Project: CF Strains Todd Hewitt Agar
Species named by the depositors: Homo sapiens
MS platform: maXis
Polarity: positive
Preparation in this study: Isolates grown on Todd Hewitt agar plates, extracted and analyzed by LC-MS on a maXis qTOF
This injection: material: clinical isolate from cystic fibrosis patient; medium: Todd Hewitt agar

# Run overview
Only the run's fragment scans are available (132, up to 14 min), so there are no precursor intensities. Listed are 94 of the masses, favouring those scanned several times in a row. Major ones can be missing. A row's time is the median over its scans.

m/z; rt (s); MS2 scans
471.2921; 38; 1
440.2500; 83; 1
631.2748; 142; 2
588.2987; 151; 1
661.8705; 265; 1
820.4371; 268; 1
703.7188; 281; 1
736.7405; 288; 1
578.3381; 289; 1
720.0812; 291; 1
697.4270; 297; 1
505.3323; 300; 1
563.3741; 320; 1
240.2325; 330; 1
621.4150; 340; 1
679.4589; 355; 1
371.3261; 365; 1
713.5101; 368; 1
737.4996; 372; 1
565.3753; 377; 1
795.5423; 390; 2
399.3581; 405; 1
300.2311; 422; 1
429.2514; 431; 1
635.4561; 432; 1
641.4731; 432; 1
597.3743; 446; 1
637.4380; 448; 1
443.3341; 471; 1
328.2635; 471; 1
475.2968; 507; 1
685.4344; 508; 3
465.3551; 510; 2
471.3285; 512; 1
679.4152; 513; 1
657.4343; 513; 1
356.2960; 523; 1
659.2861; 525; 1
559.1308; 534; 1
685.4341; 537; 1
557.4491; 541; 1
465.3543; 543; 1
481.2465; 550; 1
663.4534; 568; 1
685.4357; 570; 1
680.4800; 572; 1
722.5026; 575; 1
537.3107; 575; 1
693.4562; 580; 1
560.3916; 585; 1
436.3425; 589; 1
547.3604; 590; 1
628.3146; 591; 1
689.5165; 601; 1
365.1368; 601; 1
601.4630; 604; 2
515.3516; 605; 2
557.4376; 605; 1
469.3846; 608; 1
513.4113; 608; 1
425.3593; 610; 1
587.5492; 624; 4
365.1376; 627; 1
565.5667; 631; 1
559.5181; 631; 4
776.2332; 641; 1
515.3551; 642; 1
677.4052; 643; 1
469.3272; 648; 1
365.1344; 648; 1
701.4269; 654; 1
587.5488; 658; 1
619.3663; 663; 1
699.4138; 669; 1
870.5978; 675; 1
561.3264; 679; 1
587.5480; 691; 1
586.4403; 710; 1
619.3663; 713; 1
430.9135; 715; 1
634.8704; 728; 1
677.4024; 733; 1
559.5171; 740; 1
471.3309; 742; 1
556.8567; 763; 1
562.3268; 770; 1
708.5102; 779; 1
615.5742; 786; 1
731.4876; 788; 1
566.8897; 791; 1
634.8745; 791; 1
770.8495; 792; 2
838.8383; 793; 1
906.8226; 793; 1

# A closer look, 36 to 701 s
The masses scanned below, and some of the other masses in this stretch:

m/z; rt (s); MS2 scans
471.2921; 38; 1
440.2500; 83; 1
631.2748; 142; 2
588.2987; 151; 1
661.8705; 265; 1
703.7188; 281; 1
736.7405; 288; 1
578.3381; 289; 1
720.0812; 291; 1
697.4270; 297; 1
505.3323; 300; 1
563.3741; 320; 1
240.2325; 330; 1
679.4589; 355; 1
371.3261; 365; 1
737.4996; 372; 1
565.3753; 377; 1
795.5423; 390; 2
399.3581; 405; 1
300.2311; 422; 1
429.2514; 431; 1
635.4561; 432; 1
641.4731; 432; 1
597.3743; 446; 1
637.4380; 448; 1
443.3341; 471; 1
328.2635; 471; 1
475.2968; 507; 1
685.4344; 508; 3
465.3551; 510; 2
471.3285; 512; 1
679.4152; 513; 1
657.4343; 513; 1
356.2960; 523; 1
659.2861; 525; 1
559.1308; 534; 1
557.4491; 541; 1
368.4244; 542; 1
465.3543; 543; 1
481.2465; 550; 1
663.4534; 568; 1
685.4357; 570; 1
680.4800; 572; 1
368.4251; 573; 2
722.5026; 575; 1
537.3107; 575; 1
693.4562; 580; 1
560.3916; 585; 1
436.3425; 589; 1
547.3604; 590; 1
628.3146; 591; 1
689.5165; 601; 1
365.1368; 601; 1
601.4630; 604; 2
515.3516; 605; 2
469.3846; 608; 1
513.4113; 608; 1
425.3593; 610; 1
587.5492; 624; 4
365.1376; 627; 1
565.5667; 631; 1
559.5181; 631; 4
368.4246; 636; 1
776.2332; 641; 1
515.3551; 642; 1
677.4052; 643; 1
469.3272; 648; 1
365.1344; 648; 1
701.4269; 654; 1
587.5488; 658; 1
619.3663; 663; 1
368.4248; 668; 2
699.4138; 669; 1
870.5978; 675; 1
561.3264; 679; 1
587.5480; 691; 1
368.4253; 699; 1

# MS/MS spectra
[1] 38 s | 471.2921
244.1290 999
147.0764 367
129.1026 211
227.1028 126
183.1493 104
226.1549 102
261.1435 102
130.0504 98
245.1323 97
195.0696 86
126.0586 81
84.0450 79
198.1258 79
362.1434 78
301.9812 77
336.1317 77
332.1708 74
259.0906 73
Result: C21H39N6O6+; most likely C21H38N6O6 as [M+H]+. No structure assigned. A better scan would help confirm this.
Candidates for C21H38N6O6 [M+H]+, with the chance of each:
CC(C)C(NC(=O)C(N)CCCCN)C(=O)N1CCCC1C(=O)NC(CCC(N)=O)C(=O)O (in silico), p=0.13
something else, p=0.87
Peak assignments:
84.0450: C4H6NO+
129.1026: C6H13N2O+
130.0504: C5H8NO3+
147.0764: C5H11N2O3+
183.1493: C10H19N2O+
198.1258: C14H16N+
226.1549: C11H20N3O2+
244.1290: C10H18N3O4+
259.0906: C10H15N2O6+
261.1435: C11H21N2O5+

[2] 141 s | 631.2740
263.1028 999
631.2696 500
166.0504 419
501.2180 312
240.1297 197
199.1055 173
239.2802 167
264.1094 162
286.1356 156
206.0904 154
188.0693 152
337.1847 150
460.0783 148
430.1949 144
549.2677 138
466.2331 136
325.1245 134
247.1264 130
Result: C26H43N6O10S+; most likely C26H42N6O10S as [M+H]+. No structure assigned. A better scan would help confirm this.
Candidates for C26H42N6O10S [M+H]+, with the chance of each:
CS(=O)CCC(NC(=O)C1CCCN1C(=O)C(CCC(=O)O)NC(=O)C(CCCCN)NC(=O)C1CCC(=O)N1)C(=O)O (in silico), p=0.17
something else, p=0.83
Peak assignments:
166.0504: C8H8NO3+
188.0693: C11H10NO2+
240.1297: C6H18N5O5+
460.0783: C15H18N5O10S+
631.2696: C26H43N6O10S+ (precursor)

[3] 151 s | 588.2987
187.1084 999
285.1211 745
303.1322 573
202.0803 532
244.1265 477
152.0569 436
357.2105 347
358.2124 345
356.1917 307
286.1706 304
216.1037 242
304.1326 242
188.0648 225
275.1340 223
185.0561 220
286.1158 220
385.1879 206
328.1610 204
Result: C24H42N7O10+; most likely C24H41N7O10 as [M+H]+. No structure assigned. A better scan would help confirm this.
Peak assignments:
152.0569: C5H6N5O+
187.1084: C8H15N2O3+
275.1340: C10H19N4O5+
286.1706: C8H24N5O6+
358.2124: C20H28N3O3+

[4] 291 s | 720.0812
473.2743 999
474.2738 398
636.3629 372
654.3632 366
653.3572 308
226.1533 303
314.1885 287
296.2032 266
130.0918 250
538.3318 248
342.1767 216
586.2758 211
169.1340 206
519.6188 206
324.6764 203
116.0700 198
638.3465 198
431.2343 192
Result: Low-mass fragments fit 169.1340 C9H17N2O+, 116.0700 C5H10NO2+.

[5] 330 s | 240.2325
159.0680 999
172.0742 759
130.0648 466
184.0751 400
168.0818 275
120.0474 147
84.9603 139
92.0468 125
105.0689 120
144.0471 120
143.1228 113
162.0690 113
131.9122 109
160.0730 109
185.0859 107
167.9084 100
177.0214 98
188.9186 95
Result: Unknown.

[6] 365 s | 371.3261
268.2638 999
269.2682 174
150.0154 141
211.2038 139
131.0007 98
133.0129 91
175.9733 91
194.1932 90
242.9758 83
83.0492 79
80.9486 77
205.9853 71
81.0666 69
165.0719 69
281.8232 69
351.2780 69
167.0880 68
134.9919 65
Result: Ion formula probably C21H43N2O3+.
Peak assignments:
83.0492: C5H7O+
211.2038: C14H27O+
268.2638: C17H34NO+

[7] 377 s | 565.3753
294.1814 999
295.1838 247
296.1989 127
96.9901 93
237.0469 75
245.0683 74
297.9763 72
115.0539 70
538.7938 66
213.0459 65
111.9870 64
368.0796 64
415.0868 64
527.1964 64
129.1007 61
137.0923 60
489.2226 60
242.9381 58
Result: Ion formula probably C36H50N2NaO2+. This ion alone may not settle the call.
Peak assignments:
115.0539: C9H7+
129.1007: C6H13N2O+
137.0923: C7H14NaO+
294.1814: C18H25NNaO+

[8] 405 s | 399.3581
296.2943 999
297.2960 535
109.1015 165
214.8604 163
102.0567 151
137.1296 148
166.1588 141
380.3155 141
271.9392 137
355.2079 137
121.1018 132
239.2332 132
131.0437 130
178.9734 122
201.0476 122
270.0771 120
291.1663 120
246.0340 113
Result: C23H47N2O3+; most likely C23H46N2O3 as [M+H]+. No structure assigned. Much of the strong signal is not assigned to this ion.

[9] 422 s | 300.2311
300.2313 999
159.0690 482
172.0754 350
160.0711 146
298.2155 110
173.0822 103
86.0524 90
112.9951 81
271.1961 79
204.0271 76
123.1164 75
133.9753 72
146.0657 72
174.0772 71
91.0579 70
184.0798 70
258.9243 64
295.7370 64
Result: Ion formula probably C20H30NO+.

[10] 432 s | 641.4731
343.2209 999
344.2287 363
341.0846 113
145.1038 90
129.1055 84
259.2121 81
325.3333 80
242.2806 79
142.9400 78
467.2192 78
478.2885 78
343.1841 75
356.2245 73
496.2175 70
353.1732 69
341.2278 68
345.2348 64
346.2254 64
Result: Ion formula probably C38H66NaO6+.
Peak assignments:
343.1841: C19H28NaO4+
343.2209: C20H32NaO3+

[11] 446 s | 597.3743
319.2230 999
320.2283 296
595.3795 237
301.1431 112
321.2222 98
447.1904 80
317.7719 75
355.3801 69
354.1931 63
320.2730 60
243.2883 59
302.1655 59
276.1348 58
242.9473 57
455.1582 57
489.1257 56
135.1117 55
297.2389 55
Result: Low-mass fragments fit 135.1117 C5H15N2O2+.

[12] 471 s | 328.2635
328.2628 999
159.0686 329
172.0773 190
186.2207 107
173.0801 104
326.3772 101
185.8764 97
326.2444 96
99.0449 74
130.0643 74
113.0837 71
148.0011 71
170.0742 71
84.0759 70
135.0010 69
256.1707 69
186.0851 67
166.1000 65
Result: C22H34NO+; most likely C22H33NO as [M+H]+. No structure assigned.

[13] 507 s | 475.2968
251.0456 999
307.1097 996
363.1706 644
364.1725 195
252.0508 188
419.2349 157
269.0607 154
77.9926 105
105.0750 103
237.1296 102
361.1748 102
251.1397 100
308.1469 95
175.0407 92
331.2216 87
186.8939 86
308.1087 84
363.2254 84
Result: Ion formula probably C28H44O4P+.
Candidates for C28H43O4P [M+H]+, with the chance of each:
CC(C)(C)CC(C)(C)c1ccc(OP(=O)(O)Oc2ccc(C(C)(C)CC(C)(C)C)cc2)cc1, p=0.22
bis(4-octylphenyl) hydrogen phosphate, CCCCCCCCc1ccc(OP(=O)(O)Oc2ccc(CCCCCCCC)cc2)cc1, p=0.04
something else, p=0.74
Peak assignments:
251.0456: C12H12O4P+
251.1397: C11H24O4P+
307.1097: C16H20O4P+
363.1706: C20H28O4P+
419.2349: C24H36O4P+ (C4H8 lost)

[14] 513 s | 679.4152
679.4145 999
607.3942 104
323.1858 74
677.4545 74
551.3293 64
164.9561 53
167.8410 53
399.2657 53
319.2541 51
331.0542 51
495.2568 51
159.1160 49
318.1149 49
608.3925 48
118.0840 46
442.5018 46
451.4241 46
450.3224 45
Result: Ion formula probably C39H60NaO8+. This ion alone may not settle the call.

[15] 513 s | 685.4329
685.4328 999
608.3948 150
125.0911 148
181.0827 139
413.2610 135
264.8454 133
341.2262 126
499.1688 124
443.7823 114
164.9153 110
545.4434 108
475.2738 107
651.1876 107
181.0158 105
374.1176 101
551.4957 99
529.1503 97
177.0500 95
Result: Ion formula probably C42H63NaO4P+. This ion alone may not settle the call.

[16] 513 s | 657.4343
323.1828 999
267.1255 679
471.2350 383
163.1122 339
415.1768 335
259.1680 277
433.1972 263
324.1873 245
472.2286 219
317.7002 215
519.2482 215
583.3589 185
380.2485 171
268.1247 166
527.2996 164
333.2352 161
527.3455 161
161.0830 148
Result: Ion formula probably C39H61O8+. A better scan would help confirm this.

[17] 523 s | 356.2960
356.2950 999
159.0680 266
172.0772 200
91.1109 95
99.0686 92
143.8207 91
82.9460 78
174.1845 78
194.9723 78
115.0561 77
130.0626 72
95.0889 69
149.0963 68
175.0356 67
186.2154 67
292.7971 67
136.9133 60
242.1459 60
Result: The ion is C24H38NO+. A better scan would help confirm this.

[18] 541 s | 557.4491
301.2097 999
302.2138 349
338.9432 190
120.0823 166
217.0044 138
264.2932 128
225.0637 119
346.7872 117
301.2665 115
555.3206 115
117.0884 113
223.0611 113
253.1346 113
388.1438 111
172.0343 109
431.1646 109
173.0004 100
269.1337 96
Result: Ion formula probably C31H61N2O6+. A better scan would help confirm this.

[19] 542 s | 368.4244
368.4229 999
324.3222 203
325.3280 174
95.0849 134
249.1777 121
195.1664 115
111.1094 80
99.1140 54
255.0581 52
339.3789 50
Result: Ion formula probably C25H54N+.

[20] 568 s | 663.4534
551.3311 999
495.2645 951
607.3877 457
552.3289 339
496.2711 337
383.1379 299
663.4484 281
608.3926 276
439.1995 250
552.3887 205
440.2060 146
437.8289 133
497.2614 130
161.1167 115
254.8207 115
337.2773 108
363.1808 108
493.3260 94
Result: Tentative: Tris(2,4-di-tert-butylphenyl)phosphate (C42H63O4P, [M+H]+), CC(C)(C)c1ccc(OP(=O)(Oc2ccc(C(C)(C)C)cc2C(C)(C)C)Oc2ccc(C(C)(C)C)cc2C(C)(C)C)c(C(C)(C)C)c1, or a close isomer.
Peak assignments:
383.1379: C22H24O4P+
439.1995: C26H32O4P+
495.2645: C30H40O4P+
551.3311: C34H48O4P+
607.3877: C38H56O4P+ (C4H8 lost)
663.4484: C42H64O4P+ (precursor)

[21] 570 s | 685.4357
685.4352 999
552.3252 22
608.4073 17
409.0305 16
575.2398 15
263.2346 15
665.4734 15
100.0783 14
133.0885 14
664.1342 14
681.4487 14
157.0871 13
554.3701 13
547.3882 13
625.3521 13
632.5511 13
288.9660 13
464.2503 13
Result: Elutes with scan 20, and together they fit one molecule, C42H63O4P, as [M+H]+ there and [M+Na]+ here. The ion is then C42H63NaO4P+.

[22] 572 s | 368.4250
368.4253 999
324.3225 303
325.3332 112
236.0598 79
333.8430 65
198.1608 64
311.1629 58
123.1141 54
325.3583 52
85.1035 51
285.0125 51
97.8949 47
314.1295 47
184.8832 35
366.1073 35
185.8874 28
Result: Ion formula probably C25H54N+. A better scan would help confirm this.

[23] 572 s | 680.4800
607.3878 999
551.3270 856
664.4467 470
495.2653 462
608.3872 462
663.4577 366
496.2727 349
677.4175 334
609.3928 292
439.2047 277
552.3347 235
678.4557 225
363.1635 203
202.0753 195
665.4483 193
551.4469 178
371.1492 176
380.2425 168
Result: Comes out with scan 20, and together they fit one molecule, C42H63O4P, as [M+H]+ there and [M+NH4]+ here. That would make the ion C42H67NO4P+.
Peak assignments:
439.2047: C26H32O4P+
495.2653: C30H40O4P+
551.3270: C34H48O4P+
607.3878: C38H56O4P+ (C4H11N lost)
608.3872: C37H55NO4P+ (C5H12 lost)
664.4467: C41H63NO4P+ (CH4 lost)

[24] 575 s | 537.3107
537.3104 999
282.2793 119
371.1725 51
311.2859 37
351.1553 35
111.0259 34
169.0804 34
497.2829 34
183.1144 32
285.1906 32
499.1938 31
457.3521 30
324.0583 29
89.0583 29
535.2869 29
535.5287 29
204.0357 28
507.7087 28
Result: Ion formula probably C31H47NaO4P+. This ion alone may not settle the call.

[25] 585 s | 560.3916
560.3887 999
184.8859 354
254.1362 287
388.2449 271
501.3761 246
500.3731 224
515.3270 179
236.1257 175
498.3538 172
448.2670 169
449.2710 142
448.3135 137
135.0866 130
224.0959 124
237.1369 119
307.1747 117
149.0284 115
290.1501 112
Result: C31H55NNaO6+; most likely C31H55NO6 as [M+Na]+. No structure assigned. A better scan would help confirm this.
Peak assignments:
388.2449: C21H35NNaO4+
448.2670: C23H39NNaO6+

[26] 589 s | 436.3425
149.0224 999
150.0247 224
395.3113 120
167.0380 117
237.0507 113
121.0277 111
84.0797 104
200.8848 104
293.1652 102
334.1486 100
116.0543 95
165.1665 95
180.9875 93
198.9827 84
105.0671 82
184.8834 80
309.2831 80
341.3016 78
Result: Ion formula probably C26H46NO4+.
Peak assignments:
121.0277: C7H5O2+
149.0224: C8H5O3+
341.3016: C21H41O3+ (C5H5NO lost)
395.3113: C24H43O4+ (C2H3N lost)

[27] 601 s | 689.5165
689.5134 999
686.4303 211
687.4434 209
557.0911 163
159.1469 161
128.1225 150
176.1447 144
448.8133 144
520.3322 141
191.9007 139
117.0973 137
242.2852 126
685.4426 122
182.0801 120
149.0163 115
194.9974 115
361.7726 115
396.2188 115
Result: Ion formula probably C38H74O8P+. A better scan would help confirm this. Much of the strong signal is not assigned to this ion.

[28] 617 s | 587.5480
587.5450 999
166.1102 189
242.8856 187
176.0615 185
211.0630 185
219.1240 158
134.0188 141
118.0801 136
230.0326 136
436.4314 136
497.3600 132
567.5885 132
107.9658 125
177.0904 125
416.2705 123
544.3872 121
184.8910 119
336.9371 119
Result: Ion formula probably C36H72N2NaO2+. This ion alone may not settle the call.

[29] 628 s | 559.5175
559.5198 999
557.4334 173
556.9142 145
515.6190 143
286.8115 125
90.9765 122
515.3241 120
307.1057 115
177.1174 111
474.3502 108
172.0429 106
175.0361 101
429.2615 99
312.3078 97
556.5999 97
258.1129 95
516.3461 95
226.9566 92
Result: Ion formula probably C34H68N2NaO2+. This ion alone may not settle the call.

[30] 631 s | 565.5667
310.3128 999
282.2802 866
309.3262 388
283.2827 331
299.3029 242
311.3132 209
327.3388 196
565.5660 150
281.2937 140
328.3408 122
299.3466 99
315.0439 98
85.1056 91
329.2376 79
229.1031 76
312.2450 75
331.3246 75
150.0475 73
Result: Ion formula probably C36H73N2O2+.

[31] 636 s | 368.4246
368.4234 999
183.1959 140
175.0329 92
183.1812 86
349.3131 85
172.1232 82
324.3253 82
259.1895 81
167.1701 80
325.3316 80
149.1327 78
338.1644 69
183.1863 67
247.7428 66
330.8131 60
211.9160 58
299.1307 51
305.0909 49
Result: Ion formula probably C25H54N+.

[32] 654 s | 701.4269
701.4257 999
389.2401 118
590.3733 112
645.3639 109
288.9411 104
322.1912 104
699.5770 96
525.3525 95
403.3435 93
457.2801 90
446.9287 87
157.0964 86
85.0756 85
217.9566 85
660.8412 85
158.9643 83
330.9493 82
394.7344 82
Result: Ion formula probably C40H61O10+. A better scan would help confirm this.

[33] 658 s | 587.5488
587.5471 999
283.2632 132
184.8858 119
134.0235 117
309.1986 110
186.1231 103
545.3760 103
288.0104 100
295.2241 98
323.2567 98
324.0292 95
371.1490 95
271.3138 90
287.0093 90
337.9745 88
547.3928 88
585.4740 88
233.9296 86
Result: Ion formula probably C36H72N2NaO2+. This ion alone may not settle the call.

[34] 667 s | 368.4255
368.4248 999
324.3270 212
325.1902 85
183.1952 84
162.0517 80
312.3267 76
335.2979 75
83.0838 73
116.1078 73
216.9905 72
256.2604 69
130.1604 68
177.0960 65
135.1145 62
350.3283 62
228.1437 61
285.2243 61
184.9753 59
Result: Ion formula probably C25H54N+.

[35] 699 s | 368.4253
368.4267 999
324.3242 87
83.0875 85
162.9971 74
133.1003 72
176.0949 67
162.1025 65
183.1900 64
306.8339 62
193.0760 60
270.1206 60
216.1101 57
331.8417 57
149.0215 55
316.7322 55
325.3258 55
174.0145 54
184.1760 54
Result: Ion formula probably C25H54N+.

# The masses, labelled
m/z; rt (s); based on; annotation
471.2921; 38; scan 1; probably C21H38N6O6 [M+H]+
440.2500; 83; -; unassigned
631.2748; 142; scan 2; probably C26H42N6O10S [M+H]+
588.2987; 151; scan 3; probably C24H41N7O10 [M+H]+
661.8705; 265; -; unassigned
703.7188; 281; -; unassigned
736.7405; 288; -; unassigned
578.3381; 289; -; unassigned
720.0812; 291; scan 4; unassigned
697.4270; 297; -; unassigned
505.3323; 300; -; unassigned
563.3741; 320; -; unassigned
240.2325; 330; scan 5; unassigned
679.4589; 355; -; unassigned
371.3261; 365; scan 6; tentatively C21H43N2O3+
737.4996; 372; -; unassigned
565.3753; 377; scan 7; tentatively C36H50N2NaO2+
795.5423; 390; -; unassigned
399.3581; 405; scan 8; probably C23H46N2O3 [M+H]+ (the spectrum may be mixed)
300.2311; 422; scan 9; tentatively C20H30NO+
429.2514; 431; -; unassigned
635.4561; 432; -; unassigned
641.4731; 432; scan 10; tentatively C38H66NaO6+
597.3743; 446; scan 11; unassigned
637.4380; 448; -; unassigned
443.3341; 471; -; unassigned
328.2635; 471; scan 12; probably C22H33NO [M+H]+
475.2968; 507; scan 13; tentatively C28H44O4P+
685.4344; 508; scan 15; tentatively C42H63NaO4P+
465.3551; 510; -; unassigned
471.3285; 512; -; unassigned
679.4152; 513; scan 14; tentatively C39H60NaO8+
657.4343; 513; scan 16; tentatively C39H61O8+
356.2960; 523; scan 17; probably C24H38NO+
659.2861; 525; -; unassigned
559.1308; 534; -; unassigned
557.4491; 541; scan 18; tentatively C31H61N2O6+
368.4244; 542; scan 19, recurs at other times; tentatively C25H54N+ (perhaps background, or a peak's tail)
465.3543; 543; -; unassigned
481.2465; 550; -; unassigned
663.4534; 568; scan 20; tentatively Tris(2,4-di-tert-butylphenyl)phosphate or an isomer, C42H63O4P [M+H]+, usually a lab contaminant
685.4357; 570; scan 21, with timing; probably [M+Na]+ of the molecule that gives 663.4534 (tentatively Tris(2,4-di-tert-butylphenyl)phosphate or an isomer), usually a lab contaminant
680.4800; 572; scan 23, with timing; probably [M+NH4]+ of the molecule that gives 663.4534 (tentatively Tris(2,4-di-tert-butylphenyl)phosphate or an isomer), usually a lab contaminant
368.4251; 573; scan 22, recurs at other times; tentatively C25H54N+ (perhaps background, or a peak's tail)
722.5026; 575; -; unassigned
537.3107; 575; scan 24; tentatively C31H47NaO4P+
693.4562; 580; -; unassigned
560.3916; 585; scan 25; probably C31H55NO6 [M+Na]+
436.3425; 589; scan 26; tentatively C26H46NO4+
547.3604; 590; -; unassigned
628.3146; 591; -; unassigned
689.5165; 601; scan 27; tentatively C38H74O8P+ (the spectrum may be mixed)
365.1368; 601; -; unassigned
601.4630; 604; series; probably an ethoxylated polymer, one of a series 44.026 Da apart in neutral mass
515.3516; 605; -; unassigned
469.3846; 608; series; probably an ethoxylated polymer, one of a series 44.026 Da apart in neutral mass
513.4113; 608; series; probably an ethoxylated polymer, one of a series 44.026 Da apart in neutral mass
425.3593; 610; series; probably an ethoxylated polymer, one of a series 44.026 Da apart in neutral mass
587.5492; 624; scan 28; tentatively C36H72N2NaO2+
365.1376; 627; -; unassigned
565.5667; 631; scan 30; tentatively C36H73N2O2+
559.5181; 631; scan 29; tentatively C34H68N2NaO2+
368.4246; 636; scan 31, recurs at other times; tentatively C25H54N+ (perhaps background, or a peak's tail)
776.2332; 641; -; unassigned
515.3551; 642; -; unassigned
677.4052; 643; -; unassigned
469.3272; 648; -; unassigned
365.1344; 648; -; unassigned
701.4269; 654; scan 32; tentatively C40H61O10+
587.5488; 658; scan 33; tentatively C36H72N2NaO2+
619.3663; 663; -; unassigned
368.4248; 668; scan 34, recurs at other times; tentatively C25H54N+ (perhaps background, or a peak's tail)
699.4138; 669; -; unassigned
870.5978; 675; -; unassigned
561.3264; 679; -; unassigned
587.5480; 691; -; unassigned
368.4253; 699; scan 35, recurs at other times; tentatively C25H54N+ (perhaps background, or a peak's tail)

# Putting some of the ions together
- At 568 s, 3 masses probably come from one molecule, tentatively Tris(2,4-di-tert-butylphenyl)phosphate or an isomer (C42H63O4P), usually a lab contaminant: 663.4534 [M+H]+, 685.4357 [M+Na]+ and 680.4800 [M+NH4]+.